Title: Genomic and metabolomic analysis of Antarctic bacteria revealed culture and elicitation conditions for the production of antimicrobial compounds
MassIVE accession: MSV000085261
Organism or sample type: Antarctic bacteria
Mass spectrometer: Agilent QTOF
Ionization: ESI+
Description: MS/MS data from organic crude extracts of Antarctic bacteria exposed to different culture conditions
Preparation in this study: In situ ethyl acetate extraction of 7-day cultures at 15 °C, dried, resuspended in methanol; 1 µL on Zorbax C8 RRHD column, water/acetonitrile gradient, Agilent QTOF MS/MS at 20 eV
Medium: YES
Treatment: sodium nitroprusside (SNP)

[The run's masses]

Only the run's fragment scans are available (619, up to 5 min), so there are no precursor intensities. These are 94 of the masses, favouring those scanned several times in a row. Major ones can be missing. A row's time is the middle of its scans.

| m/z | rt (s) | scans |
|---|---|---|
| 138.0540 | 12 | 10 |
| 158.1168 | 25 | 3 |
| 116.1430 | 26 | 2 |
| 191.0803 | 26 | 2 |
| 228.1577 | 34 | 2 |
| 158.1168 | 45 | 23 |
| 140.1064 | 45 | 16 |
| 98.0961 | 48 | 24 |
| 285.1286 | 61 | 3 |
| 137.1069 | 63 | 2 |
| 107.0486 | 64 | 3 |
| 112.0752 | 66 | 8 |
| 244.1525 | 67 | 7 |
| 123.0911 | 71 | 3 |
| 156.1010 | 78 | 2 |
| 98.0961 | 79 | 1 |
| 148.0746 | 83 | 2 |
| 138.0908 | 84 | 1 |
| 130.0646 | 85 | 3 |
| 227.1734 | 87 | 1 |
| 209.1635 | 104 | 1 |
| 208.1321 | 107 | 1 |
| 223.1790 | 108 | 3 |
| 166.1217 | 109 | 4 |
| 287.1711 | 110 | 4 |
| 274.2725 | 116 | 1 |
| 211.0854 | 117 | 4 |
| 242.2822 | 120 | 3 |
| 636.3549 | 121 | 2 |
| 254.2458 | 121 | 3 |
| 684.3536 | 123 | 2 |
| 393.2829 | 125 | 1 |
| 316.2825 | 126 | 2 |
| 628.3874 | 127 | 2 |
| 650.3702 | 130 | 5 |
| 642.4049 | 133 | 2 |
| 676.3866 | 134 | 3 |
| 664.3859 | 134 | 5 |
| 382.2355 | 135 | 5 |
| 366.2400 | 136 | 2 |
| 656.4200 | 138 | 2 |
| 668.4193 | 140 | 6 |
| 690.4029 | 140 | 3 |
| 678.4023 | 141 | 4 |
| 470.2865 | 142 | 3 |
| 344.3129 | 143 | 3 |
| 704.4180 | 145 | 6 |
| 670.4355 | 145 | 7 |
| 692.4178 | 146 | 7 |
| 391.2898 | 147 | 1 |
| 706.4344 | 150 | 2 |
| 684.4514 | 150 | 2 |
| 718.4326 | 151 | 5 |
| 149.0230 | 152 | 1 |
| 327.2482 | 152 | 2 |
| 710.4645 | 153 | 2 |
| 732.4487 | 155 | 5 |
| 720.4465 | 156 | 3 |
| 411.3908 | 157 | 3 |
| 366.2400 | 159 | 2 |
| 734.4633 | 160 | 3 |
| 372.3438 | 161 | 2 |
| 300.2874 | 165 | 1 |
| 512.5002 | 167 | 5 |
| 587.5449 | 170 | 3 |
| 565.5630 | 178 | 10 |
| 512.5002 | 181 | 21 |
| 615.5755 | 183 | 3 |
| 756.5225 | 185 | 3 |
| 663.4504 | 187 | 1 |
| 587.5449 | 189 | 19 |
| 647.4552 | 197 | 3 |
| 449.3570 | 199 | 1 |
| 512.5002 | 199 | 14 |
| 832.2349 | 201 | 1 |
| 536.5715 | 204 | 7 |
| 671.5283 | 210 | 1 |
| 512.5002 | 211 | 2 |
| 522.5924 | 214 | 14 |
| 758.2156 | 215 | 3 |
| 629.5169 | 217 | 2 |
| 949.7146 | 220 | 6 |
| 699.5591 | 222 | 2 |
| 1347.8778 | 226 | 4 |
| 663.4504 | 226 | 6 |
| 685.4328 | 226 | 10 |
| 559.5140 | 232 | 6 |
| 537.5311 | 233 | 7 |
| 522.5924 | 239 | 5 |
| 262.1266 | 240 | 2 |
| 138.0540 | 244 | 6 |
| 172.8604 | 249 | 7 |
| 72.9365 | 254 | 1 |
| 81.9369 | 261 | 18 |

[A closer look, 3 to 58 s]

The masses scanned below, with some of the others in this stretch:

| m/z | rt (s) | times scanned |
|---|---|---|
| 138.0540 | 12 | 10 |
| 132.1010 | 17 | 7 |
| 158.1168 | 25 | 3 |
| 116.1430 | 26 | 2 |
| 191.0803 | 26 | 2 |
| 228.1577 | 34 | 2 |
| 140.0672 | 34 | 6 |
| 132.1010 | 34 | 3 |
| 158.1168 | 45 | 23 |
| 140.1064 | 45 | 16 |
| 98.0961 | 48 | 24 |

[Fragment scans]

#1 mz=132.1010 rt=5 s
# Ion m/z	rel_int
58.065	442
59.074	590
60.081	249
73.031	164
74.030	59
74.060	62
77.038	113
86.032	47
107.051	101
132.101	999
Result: C6H14NO2+; most likely C6H13NO2 as [M+H]+. No structure assigned. Confidence 0.89.
Peak assignments: 58.065 C3H8N+ (loss of C3H6O2) | 60.081 C3H10N+ (loss of C3H4O2) | 74.060 C3H8NO+ (loss of C3H6O) | 132.101 C6H14NO2+ precursor
Possible structures for C6H13NO2 [M+H]+ (probability): Beta-alanine betaine, C[N+](C)(C)CCC(=O)[O-] 0.55 | something else 0.45

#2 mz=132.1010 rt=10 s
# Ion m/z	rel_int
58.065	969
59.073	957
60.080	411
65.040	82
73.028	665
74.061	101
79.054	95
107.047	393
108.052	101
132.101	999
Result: C6H14NO2+; most likely C6H13NO2 as [M+H]+. No structure assigned. Confidence 0.89.
Peak assignments: 58.065 C3H8N+ (loss of C3H6O2) | 73.028 C3H5O2+ (loss of C3H9N) | 74.061 C3H8NO+ (loss of C3H6O) | 79.054 C6H7+ (loss of 2 H2O + NH3) | 132.101 C6H14NO2+ precursor
Possible structures for C6H13NO2 [M+H]+ (probability): Beta-alanine betaine, C[N+](C)(C)CCC(=O)[O-] 0.55 | something else 0.45

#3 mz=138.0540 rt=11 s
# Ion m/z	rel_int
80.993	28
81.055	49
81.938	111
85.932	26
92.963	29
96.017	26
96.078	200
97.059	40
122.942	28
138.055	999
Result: The ion is C7H8NO2+. A better scan would help confirm this.

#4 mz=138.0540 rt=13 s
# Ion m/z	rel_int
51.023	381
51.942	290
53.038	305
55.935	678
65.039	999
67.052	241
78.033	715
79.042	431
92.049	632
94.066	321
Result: The ion is C7H8NO2+. Confidence 0.98. Likely class: Pyridines and derivatives. A better scan would help confirm this.
Peak assignments: 51.023 C4H3+ (loss of C3H5NO2) | 53.038 C4H5+ (loss of C3H3NO2) | 65.039 C5H5+ (loss of C2H3NO2) | 78.033 C5H4N+ (loss of C2H4O2) | 92.049 C6H6N+ (loss of CH2O2) | 94.066 C6H8N+ (loss of CO2)

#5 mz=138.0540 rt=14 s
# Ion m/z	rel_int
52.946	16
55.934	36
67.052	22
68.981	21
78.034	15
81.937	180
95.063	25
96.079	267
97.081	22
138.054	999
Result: The ion is C7H8NO2+. A better scan would help confirm this.

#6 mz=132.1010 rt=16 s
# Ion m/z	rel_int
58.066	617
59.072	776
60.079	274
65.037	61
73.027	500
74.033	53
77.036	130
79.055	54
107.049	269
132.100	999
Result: C6H14NO2+; most likely C6H13NO2 as [M+H]+. No structure assigned. Confidence 0.90.
Peak assignments: 58.066 C3H8N+ (loss of C3H6O2) | 65.037 C5H5+ | 73.027 C3H5O2+ (loss of C3H9N) | 79.055 C6H7+ (loss of 2 H2O + NH3) | 132.100 C6H14NO2+ precursor
Possible structures for C6H13NO2 [M+H]+ (probability): Beta-alanine betaine, C[N+](C)(C)CCC(=O)[O-] 0.56 | something else 0.44

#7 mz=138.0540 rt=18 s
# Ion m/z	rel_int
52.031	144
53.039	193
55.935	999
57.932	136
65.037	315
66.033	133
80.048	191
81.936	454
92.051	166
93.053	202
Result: The ion is C7H8NO2+. Much of the strong signal is not assigned to this ion.

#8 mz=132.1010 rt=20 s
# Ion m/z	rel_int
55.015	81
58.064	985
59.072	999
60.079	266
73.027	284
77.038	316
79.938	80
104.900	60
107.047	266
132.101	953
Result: C6H14NO2+; most likely C6H13NO2 as [M+H]+. No structure assigned. Confidence 0.90.
Peak assignments: 58.064 C3H8N+ (loss of C3H6O2) | 60.079 C3H10N+ (loss of C3H4O2) | 73.027 C3H5O2+ (loss of C3H9N) | 132.101 C6H14NO2+ precursor
Possible structures for C6H13NO2 [M+H]+ (probability): Beta-alanine betaine, C[N+](C)(C)CCC(=O)[O-] 0.55 | something else 0.45

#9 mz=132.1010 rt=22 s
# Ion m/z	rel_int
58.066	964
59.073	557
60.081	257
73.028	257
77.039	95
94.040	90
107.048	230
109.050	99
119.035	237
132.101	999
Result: C6H14NO2+; most likely C6H13NO2 as [M+H]+. No structure assigned. Confidence 0.87.
Peak assignments: 58.066 C3H8N+ (loss of C3H6O2) | 60.081 C3H10N+ (loss of C3H4O2) | 73.028 C3H5O2+ (loss of C3H9N) | 132.101 C6H14NO2+ precursor
Possible structures for C6H13NO2 [M+H]+ (probability): Beta-alanine betaine, C[N+](C)(C)CCC(=O)[O-] 0.54 | something else 0.46

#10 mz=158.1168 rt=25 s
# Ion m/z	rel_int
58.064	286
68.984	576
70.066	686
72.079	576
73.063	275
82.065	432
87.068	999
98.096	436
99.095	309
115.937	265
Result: The ion is C8H16NO2+.

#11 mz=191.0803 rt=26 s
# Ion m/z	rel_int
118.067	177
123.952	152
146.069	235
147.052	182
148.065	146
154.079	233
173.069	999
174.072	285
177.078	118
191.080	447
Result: C10H11N2O2+; most likely C10H10N2O2 as [M+H]+. No structure assigned.

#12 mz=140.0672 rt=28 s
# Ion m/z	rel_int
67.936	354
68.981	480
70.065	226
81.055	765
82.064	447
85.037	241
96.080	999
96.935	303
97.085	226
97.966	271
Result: Ion formula probably C5H11NNaO2+. A better scan would help confirm this. Confidence 0.85.
Peak assignments: 70.065 C4H8N+ (loss of CH3NaO2) | 82.064 C5H8N+ | 96.080 C4H11NNa+ (loss of CO2)

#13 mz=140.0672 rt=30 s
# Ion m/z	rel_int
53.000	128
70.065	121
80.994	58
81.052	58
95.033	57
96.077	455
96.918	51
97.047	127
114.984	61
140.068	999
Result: C5H11NNaO2+; most likely C5H11NO2 as [M+Na]+. No structure assigned. A better scan would help confirm this. Confidence 0.80.
Peak assignments: 53.000 CH2NaO+ (loss of C4H9NO) | 70.065 C4H8N+ (loss of CH3NaO2) | 80.994 C2H2NaO2+ (loss of C3H9N) | 96.077 C4H11NNa+ (loss of CO2) | 140.068 C5H11NNaO2+ precursor

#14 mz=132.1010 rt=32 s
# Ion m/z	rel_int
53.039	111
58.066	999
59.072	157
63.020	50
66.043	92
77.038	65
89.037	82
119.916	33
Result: The ion is C6H14NO2+. A better scan would help confirm this. Confidence 0.98.
Peak assignments: 53.039 C4H5+ | 58.066 C3H8N+ (loss of C3H6O2)

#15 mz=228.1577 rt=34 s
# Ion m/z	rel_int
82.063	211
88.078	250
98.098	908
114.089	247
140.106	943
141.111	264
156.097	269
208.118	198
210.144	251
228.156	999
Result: Ion formula probably C12H22NO3+.

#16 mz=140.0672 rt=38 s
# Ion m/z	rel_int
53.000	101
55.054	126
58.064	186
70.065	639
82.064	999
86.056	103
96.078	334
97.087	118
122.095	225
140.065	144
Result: C5H11NNaO2+; most likely C5H11NO2 as [M+Na]+. No structure assigned. A better scan would help confirm this. Confidence 0.78.
Peak assignments: 53.000 CH2NaO+ (loss of C4H9NO) | 55.054 C4H7+ (loss of CH4NNaO2) | 58.064 C3H8N+ (loss of C2H3NaO2) | 70.065 C4H8N+ (loss of CH3NaO2) | 82.064 C5H8N+ | 96.078 C4H11NNa+ (loss of CO2)

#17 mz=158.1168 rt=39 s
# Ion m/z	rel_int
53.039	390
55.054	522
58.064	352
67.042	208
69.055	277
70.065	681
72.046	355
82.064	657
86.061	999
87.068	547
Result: C8H16NO2+; most likely C8H15NO2 as [M+H]+. No structure assigned. Confidence 0.85.
Peak assignments: 53.039 C4H5+ | 55.054 C4H7+ | 58.064 C3H8N+ | 70.065 C4H8N+ (loss of C4H8O2) | 72.046 C3H6NO+ (loss of C5H10O) | 82.064 C5H8N+ (loss of C3H8O2) | 86.061 C4H8NO+ (loss of C4H8O)

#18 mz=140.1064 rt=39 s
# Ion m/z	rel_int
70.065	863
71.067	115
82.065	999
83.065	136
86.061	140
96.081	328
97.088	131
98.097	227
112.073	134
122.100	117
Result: The ion is C8H14NO+. Confidence 0.99.
Peak assignments: 70.065 C4H8N+ (loss of C4H6O) | 82.065 C5H8N+ (loss of C3H6O) | 86.061 C4H8NO+ (loss of C4H6) | 96.081 C6H10N+ (loss of C2H4O) | 98.097 C6H12N+ (loss of C2H2O)

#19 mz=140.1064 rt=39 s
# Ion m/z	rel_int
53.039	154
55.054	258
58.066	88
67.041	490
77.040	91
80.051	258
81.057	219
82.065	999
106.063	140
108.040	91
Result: C8H14NO+; most likely C8H13NO as [M+H]+. No structure assigned. Confidence 0.94.
Peak assignments: 53.039 C4H5+ (loss of C4H9NO) | 55.054 C4H7+ (loss of C4H7NO) | 58.066 C3H8N+ (loss of C5H6O) | 77.040 C6H5+ | 82.065 C5H8N+ (loss of C3H6O)

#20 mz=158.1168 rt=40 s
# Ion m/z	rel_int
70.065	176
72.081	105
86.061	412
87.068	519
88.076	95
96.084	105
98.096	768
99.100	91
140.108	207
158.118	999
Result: C8H16NO2+; most likely C8H15NO2 as [M+H]+. No structure assigned. Confidence 0.74.
Peak assignments: 70.065 C4H8N+ (loss of C4H8O2) | 72.081 C4H10N+ (loss of C4H6O2) | 86.061 C4H8NO+ (loss of C4H8O) | 88.076 C4H10NO+ (loss of C4H6O) | 98.096 C6H12N+ (loss of C2H4O2) | 140.108 C8H14NO+ (loss of H2O) | 158.118 C8H16NO2+ precursor

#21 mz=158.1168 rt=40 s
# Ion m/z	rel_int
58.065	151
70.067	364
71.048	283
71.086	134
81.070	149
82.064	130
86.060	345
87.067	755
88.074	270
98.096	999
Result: C8H16NO2+; most likely C8H15NO2 as [M+H]+. No structure assigned. Confidence 0.92.
Peak assignments: 58.065 C3H8N+ | 71.048 C4H7O+ (loss of C4H9NO) | 71.086 C5H11+ (loss of C3H5NO2) | 81.070 C6H9+ (loss of C2H7NO2) | 82.064 C5H8N+ (loss of C3H8O2) | 86.060 C4H8NO+ (loss of C4H8O) | 98.096 C6H12N+ (loss of C2H4O2)

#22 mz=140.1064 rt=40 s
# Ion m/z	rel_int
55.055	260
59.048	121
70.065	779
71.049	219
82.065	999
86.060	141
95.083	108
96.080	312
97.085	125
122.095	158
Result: The ion is C8H14NO+. Confidence 0.99.
Peak assignments: 55.055 C4H7+ (loss of C4H7NO) | 59.048 C3H7O+ (loss of C5H7N) | 70.065 C4H8N+ (loss of C4H6O) | 71.049 C4H7O+ (loss of C4H7N) | 82.065 C5H8N+ (loss of C3H6O) | 86.060 C4H8NO+ (loss of C4H6) | 96.080 C6H10N+ (loss of C2H4O) | 122.095 C8H12N+ (loss of H2O)

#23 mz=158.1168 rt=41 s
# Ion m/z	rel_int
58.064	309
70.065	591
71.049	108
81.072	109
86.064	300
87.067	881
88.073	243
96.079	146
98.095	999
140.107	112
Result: C8H16NO2+; most likely C8H15NO2 as [M+H]+. No structure assigned. Confidence 0.73.
Peak assignments: 58.064 C3H8N+ | 70.065 C4H8N+ (loss of C4H8O2) | 71.049 C4H7O+ (loss of C4H9NO) | 98.095 C6H12N+ (loss of C2H4O2) | 140.107 C8H14NO+ (loss of H2O)

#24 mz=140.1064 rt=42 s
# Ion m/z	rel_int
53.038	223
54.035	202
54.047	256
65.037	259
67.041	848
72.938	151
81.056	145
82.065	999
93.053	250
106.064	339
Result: C8H14NO+; most likely C8H13NO as [M+H]+. No structure assigned. Confidence 0.95.
Peak assignments: 53.038 C4H5+ (loss of C4H9NO) | 54.035 C3H4N+ (loss of C5H10O) | 65.037 C5H5+ (loss of C3H9NO) | 82.065 C5H8N+ (loss of C3H6O) | 106.064 C7H8N+
Possible structures for C8H13NO [M+H]+ (probability): 1-oxido-1-prop-2-ynylpiperidin-1-ium, C#CC[N+]1([O-])CCCCC1 0.09 | 1-but-3-ynyl-3-methylazetidin-3-ol, C#CCCN1CC(C)(O)C1 0.08 | CC1OC1C1=NCCCC1 (in silico) 0.04 | CC=CC1=NCCC(O)C1 (in silico) 0.03 | something else 0.76

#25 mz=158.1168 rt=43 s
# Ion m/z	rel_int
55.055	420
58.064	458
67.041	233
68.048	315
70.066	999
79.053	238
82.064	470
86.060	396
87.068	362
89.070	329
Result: C8H16NO2+; most likely C8H15NO2 as [M+H]+. No structure assigned. Confidence 0.89.
Peak assignments: 55.055 C4H7+ | 58.064 C3H8N+ | 68.048 C4H6N+ (loss of C4H10O2) | 70.066 C4H8N+ (loss of C4H8O2) | 79.053 C6H7+ | 82.064 C5H8N+ (loss of C3H8O2) | 86.060 C4H8NO+ (loss of C4H8O)

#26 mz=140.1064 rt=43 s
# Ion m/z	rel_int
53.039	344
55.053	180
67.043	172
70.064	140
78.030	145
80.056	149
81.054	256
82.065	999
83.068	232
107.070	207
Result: C8H14NO+; most likely C8H13NO as [M+H]+. No structure assigned. A better scan would help confirm this. Confidence 0.90.
Peak assignments: 53.039 C4H5+ (loss of C4H9NO) | 55.053 C4H7+ (loss of C4H7NO) | 70.064 C4H8N+ (loss of C4H6O) | 82.065 C5H8N+ (loss of C3H6O)

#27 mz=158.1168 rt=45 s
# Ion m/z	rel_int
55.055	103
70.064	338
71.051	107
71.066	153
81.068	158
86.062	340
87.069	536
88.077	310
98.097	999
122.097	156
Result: C8H16NO2+; most likely C8H15NO2 as [M+H]+. No structure assigned. Confidence 0.73.
Peak assignments: 55.055 C4H7+ | 70.064 C4H8N+ (loss of C4H8O2) | 88.077 C4H10NO+ (loss of C4H6O) | 98.097 C6H12N+ (loss of C2H4O2) | 122.097 C8H12N+ (loss of 2 H2O)

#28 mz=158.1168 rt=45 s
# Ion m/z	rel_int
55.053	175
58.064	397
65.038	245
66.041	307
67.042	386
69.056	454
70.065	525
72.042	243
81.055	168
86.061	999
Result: C8H16NO2+; most likely C8H15NO2 as [M+H]+. No structure assigned. Confidence 0.83.
Peak assignments: 55.053 C4H7+ | 58.064 C3H8N+ | 65.038 C5H5+ | 70.065 C4H8N+ (loss of C4H8O2) | 86.061 C4H8NO+ (loss of C4H8O)
Possible structures for C8H15NO2 [M+H]+ (probability): CC12COCCN1CCOC2 0.12 | 2-ethoxy-2,3,3a,4,5,6-hexahydropyrrolo[1,2-b][1,2]oxazole, CCOC1CC2CCCN2O1 0.05 | C=CCN(CCO)CC1CO1 (in silico) 0.03 | something else 0.80

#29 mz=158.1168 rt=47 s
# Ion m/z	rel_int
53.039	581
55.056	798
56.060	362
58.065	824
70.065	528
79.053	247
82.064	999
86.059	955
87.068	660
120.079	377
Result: C8H16NO2+; most likely C8H15NO2 as [M+H]+. No structure assigned. Confidence 0.84.
Peak assignments: 53.039 C4H5+ | 58.065 C3H8N+ | 70.065 C4H8N+ (loss of C4H8O2) | 79.053 C6H7+ | 82.064 C5H8N+ (loss of C3H8O2) | 86.059 C4H8NO+ (loss of C4H8O)

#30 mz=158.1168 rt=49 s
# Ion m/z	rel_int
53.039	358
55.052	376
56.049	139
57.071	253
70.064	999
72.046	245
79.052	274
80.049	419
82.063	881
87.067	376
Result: C8H16NO2+; most likely C8H15NO2 as [M+H]+. No structure assigned. Confidence 0.90.
Peak assignments: 53.039 C4H5+ | 56.049 C3H6N+ | 57.071 C4H9+ | 70.064 C4H8N+ (loss of C4H8O2) | 72.046 C3H6NO+ (loss of C5H10O) | 79.052 C6H7+ | 80.049 C5H6N+
Possible structures for C8H15NO2 [M+H]+ (probability): 8-methyl-4-azaspiro[2.5]octane-6,7-diol, CC1C(O)C(O)CNC12CC2 0.13 | 7,7-dimethyl-6,8-dioxa-2-azaspiro[3.5]nonane, CC1(C)OCC2(CNC2)CO1 0.04 | Platynecine, OCC1CCN2CCC(O)C12 0.04 | something else 0.79

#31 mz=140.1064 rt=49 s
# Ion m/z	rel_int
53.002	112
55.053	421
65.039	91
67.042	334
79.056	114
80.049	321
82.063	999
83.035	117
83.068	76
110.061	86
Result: C8H14NO+; most likely C8H13NO as [M+H]+. No structure assigned. Confidence 0.92.
Peak assignments: 53.002 C3HO+ (loss of C5H13N) | 55.053 C4H7+ (loss of C4H7NO) | 65.039 C5H5+ (loss of C3H9NO) | 80.049 C5H6N+ (loss of C3H8O) | 110.061 C6H8NO+ (loss of C2H6)

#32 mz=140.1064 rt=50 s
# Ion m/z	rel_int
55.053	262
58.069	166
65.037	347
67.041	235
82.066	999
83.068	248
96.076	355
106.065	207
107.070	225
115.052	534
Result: C8H14NO+; most likely C8H13NO as [M+H]+. No structure assigned. Confidence 0.81.
Peak assignments: 55.053 C4H7+ (loss of C4H7NO) | 65.037 C5H5+ (loss of C3H9NO) | 82.066 C5H8N+ (loss of C3H6O) | 106.065 C7H8N+

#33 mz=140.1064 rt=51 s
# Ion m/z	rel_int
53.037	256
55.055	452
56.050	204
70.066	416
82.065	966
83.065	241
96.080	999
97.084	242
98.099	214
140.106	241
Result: C8H14NO+; most likely C8H13NO as [M+H]+. No structure assigned. Confidence 0.85.
Peak assignments: 55.055 C4H7+ (loss of C4H7NO) | 56.050 C3H6N+ (loss of C5H8O) | 70.066 C4H8N+ (loss of C4H6O) | 82.065 C5H8N+ (loss of C3H6O) | 96.080 C6H10N+ (loss of C2H4O) | 140.106 C8H14NO+ precursor
Possible structures for C8H13NO [M+H]+ (probability): 4,5-Dimethyl-2-propyloxazole, CCCc1nc(C)c(C)o1 0.16 | Tropinone, CN1C2CCC1CC(=O)C2 0.08 | something else 0.76

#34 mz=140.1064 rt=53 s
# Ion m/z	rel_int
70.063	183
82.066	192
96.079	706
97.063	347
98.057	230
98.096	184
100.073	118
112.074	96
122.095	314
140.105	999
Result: The ion is C8H14NO+. Confidence 0.98.
Peak assignments: 82.066 C5H8N+ (loss of C3H6O) | 96.079 C6H10N+ (loss of C2H4O) | 97.063 C6H9O+ (loss of C2H5N) | 98.096 C6H12N+ (loss of C2H2O) | 112.074 C6H10NO+ (loss of C2H4) | 122.095 C8H12N+ (loss of H2O) | 140.105 C8H14NO+ precursor

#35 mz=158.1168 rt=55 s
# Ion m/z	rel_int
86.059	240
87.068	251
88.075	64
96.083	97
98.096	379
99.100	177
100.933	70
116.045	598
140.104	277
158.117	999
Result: C8H16NO2+; most likely C8H15NO2 as [M+H]+. No structure assigned.

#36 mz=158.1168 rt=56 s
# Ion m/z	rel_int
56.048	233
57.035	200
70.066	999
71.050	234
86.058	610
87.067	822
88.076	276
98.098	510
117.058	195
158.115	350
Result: C8H16NO2+; most likely C8H15NO2 as [M+H]+. No structure assigned. Confidence 0.80.
Peak assignments: 56.048 C3H6N+ | 57.035 C3H5O+ | 70.066 C4H8N+ (loss of C4H8O2) | 71.050 C4H7O+ (loss of C4H9NO) | 88.076 C4H10NO+ (loss of C4H6O)

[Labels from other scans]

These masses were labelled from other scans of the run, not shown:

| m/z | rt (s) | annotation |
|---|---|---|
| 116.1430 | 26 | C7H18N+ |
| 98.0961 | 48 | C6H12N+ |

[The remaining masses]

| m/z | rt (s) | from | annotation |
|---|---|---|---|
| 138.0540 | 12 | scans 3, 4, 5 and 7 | probably C7H8NO2+ |
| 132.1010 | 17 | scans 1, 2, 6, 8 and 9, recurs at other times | probably C6H13NO2 [M+H]+ (perhaps background, or a peak's tail) |
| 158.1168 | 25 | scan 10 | probably C8H16NO2+ |
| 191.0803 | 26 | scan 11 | probably C10H10N2O2 [M+H]+ |
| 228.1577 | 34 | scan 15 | tentatively C12H22NO3+ |
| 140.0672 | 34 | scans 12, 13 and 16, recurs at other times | probably C5H11NO2 [M+Na]+ (perhaps background, or a peak's tail) |
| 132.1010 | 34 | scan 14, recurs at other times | probably C6H14NO2+ (perhaps background, or a peak's tail) |
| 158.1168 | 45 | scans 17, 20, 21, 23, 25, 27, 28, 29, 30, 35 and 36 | probably C8H15NO2 [M+H]+ |
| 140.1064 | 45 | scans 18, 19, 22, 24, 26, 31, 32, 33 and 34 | probably C8H13NO [M+H]+ |